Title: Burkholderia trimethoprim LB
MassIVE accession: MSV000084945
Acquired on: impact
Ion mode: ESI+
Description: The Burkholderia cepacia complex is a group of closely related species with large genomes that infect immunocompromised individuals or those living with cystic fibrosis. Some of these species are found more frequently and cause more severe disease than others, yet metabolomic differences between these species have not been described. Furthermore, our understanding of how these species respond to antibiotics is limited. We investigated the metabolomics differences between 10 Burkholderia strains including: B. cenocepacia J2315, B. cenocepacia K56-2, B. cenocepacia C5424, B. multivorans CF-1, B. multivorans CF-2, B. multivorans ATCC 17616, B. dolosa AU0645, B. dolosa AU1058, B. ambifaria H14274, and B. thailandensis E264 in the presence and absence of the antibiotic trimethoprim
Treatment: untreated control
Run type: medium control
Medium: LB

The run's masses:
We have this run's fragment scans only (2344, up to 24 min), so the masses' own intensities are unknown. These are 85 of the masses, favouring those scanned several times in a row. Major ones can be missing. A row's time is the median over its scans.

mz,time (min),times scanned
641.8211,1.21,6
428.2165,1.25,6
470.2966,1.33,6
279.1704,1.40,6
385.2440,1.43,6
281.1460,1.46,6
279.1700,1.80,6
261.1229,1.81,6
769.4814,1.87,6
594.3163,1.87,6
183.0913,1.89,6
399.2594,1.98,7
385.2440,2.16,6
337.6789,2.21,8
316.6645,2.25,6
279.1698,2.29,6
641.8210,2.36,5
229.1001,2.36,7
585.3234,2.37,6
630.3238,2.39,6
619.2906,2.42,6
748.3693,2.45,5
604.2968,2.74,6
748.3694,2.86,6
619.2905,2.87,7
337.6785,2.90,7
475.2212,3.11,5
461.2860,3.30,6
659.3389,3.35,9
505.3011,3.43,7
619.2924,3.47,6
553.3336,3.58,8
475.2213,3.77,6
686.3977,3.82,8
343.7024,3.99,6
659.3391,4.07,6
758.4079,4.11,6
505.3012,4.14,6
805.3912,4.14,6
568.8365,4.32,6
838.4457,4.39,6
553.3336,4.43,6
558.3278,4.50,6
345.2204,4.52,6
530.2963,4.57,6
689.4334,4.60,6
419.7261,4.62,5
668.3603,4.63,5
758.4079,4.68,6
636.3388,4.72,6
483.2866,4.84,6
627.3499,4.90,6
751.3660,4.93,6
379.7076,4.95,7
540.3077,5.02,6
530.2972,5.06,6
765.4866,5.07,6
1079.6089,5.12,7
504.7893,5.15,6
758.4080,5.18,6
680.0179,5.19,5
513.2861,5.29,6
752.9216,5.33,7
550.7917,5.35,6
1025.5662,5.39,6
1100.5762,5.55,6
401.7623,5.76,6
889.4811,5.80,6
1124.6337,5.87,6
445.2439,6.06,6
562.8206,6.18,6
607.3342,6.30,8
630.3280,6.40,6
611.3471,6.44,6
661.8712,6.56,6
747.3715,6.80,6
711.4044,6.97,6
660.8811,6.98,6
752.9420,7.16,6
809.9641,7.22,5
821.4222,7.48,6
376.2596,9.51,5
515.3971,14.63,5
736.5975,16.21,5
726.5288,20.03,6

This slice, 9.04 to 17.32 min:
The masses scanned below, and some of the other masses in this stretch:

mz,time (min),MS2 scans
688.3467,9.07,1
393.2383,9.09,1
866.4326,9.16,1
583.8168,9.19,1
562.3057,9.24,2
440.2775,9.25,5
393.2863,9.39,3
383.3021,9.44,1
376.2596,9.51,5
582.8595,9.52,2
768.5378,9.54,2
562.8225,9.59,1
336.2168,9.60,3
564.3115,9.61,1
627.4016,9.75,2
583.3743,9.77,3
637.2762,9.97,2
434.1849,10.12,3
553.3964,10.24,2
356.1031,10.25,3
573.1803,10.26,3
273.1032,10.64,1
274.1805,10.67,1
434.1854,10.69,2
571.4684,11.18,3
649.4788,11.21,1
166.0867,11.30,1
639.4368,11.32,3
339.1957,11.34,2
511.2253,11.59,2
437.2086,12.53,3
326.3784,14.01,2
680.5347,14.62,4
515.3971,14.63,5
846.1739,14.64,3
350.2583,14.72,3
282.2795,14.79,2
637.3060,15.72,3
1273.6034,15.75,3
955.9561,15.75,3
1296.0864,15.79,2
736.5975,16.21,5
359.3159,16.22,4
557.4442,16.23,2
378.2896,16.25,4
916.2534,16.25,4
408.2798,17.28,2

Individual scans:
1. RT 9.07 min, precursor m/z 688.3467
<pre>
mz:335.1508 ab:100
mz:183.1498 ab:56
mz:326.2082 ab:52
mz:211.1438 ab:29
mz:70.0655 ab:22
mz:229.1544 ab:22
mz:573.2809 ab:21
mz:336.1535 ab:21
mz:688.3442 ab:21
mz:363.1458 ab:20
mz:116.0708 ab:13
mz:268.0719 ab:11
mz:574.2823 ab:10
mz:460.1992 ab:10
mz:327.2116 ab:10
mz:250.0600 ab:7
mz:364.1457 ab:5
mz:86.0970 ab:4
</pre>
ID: Small ions: 116.0708 C5H10NO2+, 70.0655 C4H8N+. Often a marker: 70.0655 (proline immonium); isomers are possible. No confident formula. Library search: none.

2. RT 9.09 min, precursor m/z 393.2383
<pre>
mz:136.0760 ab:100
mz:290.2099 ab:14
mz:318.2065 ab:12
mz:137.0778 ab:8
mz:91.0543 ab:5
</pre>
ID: Tentative composition C21H33N2O5+. Confidence 0.67.
Peak assignments:
- 318.2065 = C19H28NO3+
- 136.0760 = C8H10NO+
- 91.0543 = C7H7+

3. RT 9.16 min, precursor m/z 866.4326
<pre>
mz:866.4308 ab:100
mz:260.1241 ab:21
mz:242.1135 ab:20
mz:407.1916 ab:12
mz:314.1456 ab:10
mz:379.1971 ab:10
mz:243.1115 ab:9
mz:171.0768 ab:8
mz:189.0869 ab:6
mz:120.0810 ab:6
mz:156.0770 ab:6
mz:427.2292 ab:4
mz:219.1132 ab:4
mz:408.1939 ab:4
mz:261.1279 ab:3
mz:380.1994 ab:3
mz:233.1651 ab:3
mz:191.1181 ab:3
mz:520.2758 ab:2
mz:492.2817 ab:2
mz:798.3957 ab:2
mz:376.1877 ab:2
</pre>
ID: No confident formula. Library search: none.

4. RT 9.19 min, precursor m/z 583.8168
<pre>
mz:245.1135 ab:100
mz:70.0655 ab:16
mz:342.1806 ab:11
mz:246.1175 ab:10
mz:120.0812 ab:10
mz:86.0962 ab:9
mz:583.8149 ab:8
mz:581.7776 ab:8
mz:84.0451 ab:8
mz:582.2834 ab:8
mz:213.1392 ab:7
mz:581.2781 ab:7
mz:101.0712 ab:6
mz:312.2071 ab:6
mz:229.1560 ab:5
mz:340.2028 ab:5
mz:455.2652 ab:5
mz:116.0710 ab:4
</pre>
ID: Small ions: 101.0712 C4H9N2O+, 86.0962 C5H12N+, 84.0451 C4H6NO+, 70.0655 C4H8N+. Often a marker: 70.0655 (proline immonium); isomers are possible. No confident formula. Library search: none.

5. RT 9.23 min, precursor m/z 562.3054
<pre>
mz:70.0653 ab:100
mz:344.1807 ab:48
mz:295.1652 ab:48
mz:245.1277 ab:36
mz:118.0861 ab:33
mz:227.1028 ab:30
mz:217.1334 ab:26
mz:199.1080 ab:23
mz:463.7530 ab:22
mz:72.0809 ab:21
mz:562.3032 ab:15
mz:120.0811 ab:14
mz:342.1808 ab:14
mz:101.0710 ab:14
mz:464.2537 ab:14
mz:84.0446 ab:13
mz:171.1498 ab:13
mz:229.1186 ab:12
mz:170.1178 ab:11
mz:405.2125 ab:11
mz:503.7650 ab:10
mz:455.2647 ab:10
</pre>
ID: Small ions: 171.1498 C9H19N2O+, 118.0861 C5H12NO2+, 101.0710 C4H9N2O+, 84.0446 C4H6NO+, 72.0809 C4H10N+, 70.0653 C4H8N+. Often a marker: 70.0653 (proline immonium); isomers are possible. No confident formula. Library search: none.

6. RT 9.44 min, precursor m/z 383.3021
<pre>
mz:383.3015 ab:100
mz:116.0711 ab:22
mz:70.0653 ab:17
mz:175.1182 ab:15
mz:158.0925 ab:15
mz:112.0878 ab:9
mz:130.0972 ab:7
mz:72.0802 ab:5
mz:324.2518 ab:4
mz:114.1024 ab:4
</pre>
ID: Ion C20H39N4O3+, likely [M+H]+ of C20H38N4O3; structure open. Confidence 0.99. Likely class: Carboxylic acids and derivatives.
Peak assignments:
- 383.3015 = C20H39N4O3+ (precursor)
- 175.1182 = C6H15N4O2+
- 158.0925 = C6H12N3O2+
- 130.0972 = C5H12N3O+
- 116.0711 = C5H10NO2+
- 114.1024 = C5H12N3+
- 112.0878 = C5H10N3+
- 72.0802 = C4H10N+
- 70.0653 = C4H8N+

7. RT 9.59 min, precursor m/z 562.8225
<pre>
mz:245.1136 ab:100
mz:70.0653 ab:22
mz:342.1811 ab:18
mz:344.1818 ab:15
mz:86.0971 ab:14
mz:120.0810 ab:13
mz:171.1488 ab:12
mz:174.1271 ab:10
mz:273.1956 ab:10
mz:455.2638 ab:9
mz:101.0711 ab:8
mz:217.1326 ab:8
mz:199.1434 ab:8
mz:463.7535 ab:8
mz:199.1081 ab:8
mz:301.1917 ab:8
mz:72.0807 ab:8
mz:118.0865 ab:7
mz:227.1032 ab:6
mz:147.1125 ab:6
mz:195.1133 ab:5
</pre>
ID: Small ions: 147.1125 C6H15N2O2+, 118.0865 C5H12NO2+, 101.0711 C4H9N2O+, 86.0971 C5H12N+, 72.0807 C4H10N+, 70.0653 C4H8N+. Often a marker: 70.0653 (proline immonium); isomers are possible. No confident formula. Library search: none.

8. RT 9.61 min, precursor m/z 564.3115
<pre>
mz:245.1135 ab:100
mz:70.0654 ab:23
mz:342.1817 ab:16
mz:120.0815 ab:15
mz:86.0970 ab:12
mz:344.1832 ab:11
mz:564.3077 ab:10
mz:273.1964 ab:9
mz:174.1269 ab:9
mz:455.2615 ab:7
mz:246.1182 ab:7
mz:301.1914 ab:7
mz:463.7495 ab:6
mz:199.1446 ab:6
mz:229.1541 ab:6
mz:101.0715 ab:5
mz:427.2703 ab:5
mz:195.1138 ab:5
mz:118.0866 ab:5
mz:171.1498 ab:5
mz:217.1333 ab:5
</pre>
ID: Small ions: 101.0715 C4H9N2O+, 86.0970 C5H12N+, 70.0654 C4H8N+. Often a marker: 70.0654 (proline immonium); isomers are possible. No confident formula. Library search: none.

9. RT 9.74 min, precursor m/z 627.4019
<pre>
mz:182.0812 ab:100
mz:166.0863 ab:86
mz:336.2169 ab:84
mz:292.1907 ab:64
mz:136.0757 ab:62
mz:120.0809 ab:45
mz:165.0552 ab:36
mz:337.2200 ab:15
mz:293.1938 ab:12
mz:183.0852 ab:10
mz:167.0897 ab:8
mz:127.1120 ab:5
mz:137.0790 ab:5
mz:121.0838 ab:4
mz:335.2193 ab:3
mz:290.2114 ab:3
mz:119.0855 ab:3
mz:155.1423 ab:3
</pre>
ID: Tentative composition C36H55N2O7+. Confidence 0.54.
Peak assignments:
- 336.2169 = C19H30NO4+
- 292.1907 = C17H26NO3+
- 182.0812 = C9H12NO3+
- 166.0863 = C9H12NO2+
- 165.0552 = C9H9O3+
- 136.0757 = C8H10NO+
- 127.1120 = C8H15O+

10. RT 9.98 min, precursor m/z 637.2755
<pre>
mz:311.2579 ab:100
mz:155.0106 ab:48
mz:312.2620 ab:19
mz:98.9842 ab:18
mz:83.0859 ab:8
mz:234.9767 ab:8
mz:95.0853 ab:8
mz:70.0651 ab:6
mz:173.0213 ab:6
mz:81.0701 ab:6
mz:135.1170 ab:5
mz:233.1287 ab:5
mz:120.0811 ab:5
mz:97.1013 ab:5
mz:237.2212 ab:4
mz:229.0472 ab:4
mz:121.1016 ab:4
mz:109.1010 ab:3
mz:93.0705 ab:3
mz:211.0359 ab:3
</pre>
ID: Small ions: 135.1170 C10H15+, 95.0853 C7H11+, 83.0859 C6H11+, 81.0701 C6H9+, 70.0651 C4H8N+. No confident formula. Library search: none.

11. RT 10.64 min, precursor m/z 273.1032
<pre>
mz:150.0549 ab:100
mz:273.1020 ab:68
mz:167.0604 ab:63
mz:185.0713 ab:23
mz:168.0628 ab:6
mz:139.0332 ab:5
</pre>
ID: Tentative composition C18H13N2O+. This scan alone may not settle the call.

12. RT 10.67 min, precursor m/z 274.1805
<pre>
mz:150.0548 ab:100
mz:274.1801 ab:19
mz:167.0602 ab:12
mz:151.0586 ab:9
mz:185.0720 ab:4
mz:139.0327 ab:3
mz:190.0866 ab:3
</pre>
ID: Ion C17H24NO2+, likely [M+H]+ of C17H23NO2; structure open. Confidence 0.87.
Possible structures for C17H23NO2 [M+H]+ (probability):
- 7-Hydroxylbenzastatin J, CC(C)=CCCC(C)=CCc1cc(C(=O)O)ccc1N: 0.35
- none of these: 0.65
Peak assignments:
- 274.1801 = C17H24NO2+ (precursor)
- 150.0548 = C8H8NO2+

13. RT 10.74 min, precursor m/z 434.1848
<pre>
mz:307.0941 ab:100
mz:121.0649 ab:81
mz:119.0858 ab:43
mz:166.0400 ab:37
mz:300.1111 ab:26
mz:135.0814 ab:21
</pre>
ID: Small ions: 135.0814 C9H11O+, 119.0858 C9H11+. No confident formula. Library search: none.

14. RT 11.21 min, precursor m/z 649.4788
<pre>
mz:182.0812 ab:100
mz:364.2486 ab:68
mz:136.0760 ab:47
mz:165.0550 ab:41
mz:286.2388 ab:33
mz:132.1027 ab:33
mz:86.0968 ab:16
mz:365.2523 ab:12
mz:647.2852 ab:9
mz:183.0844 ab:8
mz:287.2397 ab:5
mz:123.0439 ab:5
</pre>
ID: Small ions: 132.1027 C6H14NO2+, 86.0968 C5H12N+. Often a marker: 86.0968 (leucine or isoleucine immonium); isomers are possible. Formula candidates: C37H65N2O7+ 0.31. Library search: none.

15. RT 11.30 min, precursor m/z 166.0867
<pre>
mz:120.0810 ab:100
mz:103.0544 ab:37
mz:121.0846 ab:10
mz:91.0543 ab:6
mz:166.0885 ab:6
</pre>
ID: [M+H]+ of C9H11NO2, probably Phenylalanine, NC(Cc1ccccc1)C(=O)O. Confidence 0.74. Likely class: Carboxylic acids and derivatives.
Possible structures for C9H11NO2 [M+H]+ (probability):
- Phenylalanine, NC(Cc1ccccc1)C(=O)O: 0.74
- none of these: 0.26
Peak assignments:
- 103.0544 = C8H7+
- 91.0543 = C7H7+ benzyl/tropylium

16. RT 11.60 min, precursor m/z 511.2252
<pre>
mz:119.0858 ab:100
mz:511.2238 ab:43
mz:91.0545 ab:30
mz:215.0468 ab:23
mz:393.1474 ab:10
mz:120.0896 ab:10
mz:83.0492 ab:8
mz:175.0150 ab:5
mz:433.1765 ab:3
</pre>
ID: Tentative composition C29H36O6P+. Confidence 0.78.
Possible structures for C29H35O6P [M+H]+ (probability):
- CC(C)(c1ccccc1)c1ccc(OP2(=O)OCC(CO)(CO)CO2)c(C(C)(C)c2ccccc2)c1 (in silico): 0.10
- none of these: 0.90
Peak assignments:
- 511.2238 = C29H36O6P+ (precursor)
- 215.0468 = C9H12O4P+
- 175.0150 = C6H8O4P+
- 119.0858 = C9H11+
- 91.0545 = C7H7+
- 83.0492 = C5H7O+

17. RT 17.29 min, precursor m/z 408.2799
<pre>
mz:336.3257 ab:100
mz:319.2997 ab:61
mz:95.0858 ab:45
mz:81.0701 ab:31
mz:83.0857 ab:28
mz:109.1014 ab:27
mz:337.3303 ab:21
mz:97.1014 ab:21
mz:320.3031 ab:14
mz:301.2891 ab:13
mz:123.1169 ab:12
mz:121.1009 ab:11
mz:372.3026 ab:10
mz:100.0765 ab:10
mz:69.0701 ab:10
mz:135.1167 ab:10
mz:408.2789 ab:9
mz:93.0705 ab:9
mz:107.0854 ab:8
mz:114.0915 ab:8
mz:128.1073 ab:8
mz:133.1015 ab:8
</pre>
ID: Losses from the precursor: HCl to 372.3026. Small ions: 135.1167 C10H15+, 133.1015 C10H13+, 123.1169 C9H15+, 121.1009 C9H13+, 109.1014 C8H13+, 107.0854 C8H11+, 100.0765 C5H10NO+, 97.1014 C7H13+, 95.0858 C7H11+, 93.0705 C7H9+, 83.0857 C6H11+, 81.0701 C6H9+, 69.0701 C5H9+. No confident formula. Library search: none.

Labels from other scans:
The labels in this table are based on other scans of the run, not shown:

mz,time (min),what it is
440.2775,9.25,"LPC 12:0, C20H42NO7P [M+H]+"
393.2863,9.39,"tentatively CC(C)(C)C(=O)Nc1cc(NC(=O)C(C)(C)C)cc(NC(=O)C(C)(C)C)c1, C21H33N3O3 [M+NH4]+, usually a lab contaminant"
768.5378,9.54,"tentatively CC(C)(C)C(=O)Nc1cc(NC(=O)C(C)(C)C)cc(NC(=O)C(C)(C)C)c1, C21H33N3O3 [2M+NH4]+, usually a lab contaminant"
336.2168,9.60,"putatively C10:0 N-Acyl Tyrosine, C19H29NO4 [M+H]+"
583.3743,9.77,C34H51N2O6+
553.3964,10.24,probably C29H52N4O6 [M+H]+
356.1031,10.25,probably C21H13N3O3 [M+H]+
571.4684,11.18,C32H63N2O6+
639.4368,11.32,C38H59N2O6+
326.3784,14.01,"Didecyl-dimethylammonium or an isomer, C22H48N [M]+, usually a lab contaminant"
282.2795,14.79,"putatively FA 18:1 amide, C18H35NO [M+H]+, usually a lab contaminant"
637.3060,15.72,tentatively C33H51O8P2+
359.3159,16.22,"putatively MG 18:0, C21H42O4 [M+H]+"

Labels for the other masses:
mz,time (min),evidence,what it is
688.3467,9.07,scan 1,unlabelled
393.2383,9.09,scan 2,tentatively C21H33N2O5+
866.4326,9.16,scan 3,unlabelled
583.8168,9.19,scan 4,unlabelled
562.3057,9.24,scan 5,unlabelled
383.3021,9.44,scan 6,probably C20H38N4O3 [M+H]+
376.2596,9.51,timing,"probably [M+H]+ of the molecule that gives 768.5378 (C21H33N3O3), usually a lab contaminant"
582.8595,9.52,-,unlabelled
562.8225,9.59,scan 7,unlabelled
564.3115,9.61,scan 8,unlabelled
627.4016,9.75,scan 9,tentatively C36H55N2O7+
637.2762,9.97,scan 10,unlabelled
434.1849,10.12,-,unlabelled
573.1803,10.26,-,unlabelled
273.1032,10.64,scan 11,tentatively C18H13N2O+
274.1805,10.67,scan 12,probably C17H23NO2 [M+H]+
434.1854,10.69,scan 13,unlabelled
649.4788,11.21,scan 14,unlabelled
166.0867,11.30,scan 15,"likely Phenylalanine, C9H11NO2 [M+H]+"
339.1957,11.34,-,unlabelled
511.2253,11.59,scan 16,tentatively C29H36O6P+
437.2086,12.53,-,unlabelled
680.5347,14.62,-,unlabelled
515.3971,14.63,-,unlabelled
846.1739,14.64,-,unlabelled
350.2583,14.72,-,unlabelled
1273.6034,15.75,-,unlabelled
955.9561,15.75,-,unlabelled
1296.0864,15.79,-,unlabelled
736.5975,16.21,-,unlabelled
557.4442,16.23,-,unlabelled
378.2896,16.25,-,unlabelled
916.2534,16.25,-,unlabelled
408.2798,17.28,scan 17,unlabelled

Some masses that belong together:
- At 9.54 min, 2 masses probably come from one molecule, tentatively CC(C)(C)C(=O)Nc1cc(NC(=O)C(C)(C)C)cc(NC(=O)C(C)(C)C)c1 (C21H33N3O3), usually a lab contaminant: 768.5378 [2M+NH4]+ and 376.2596 [M+H]+.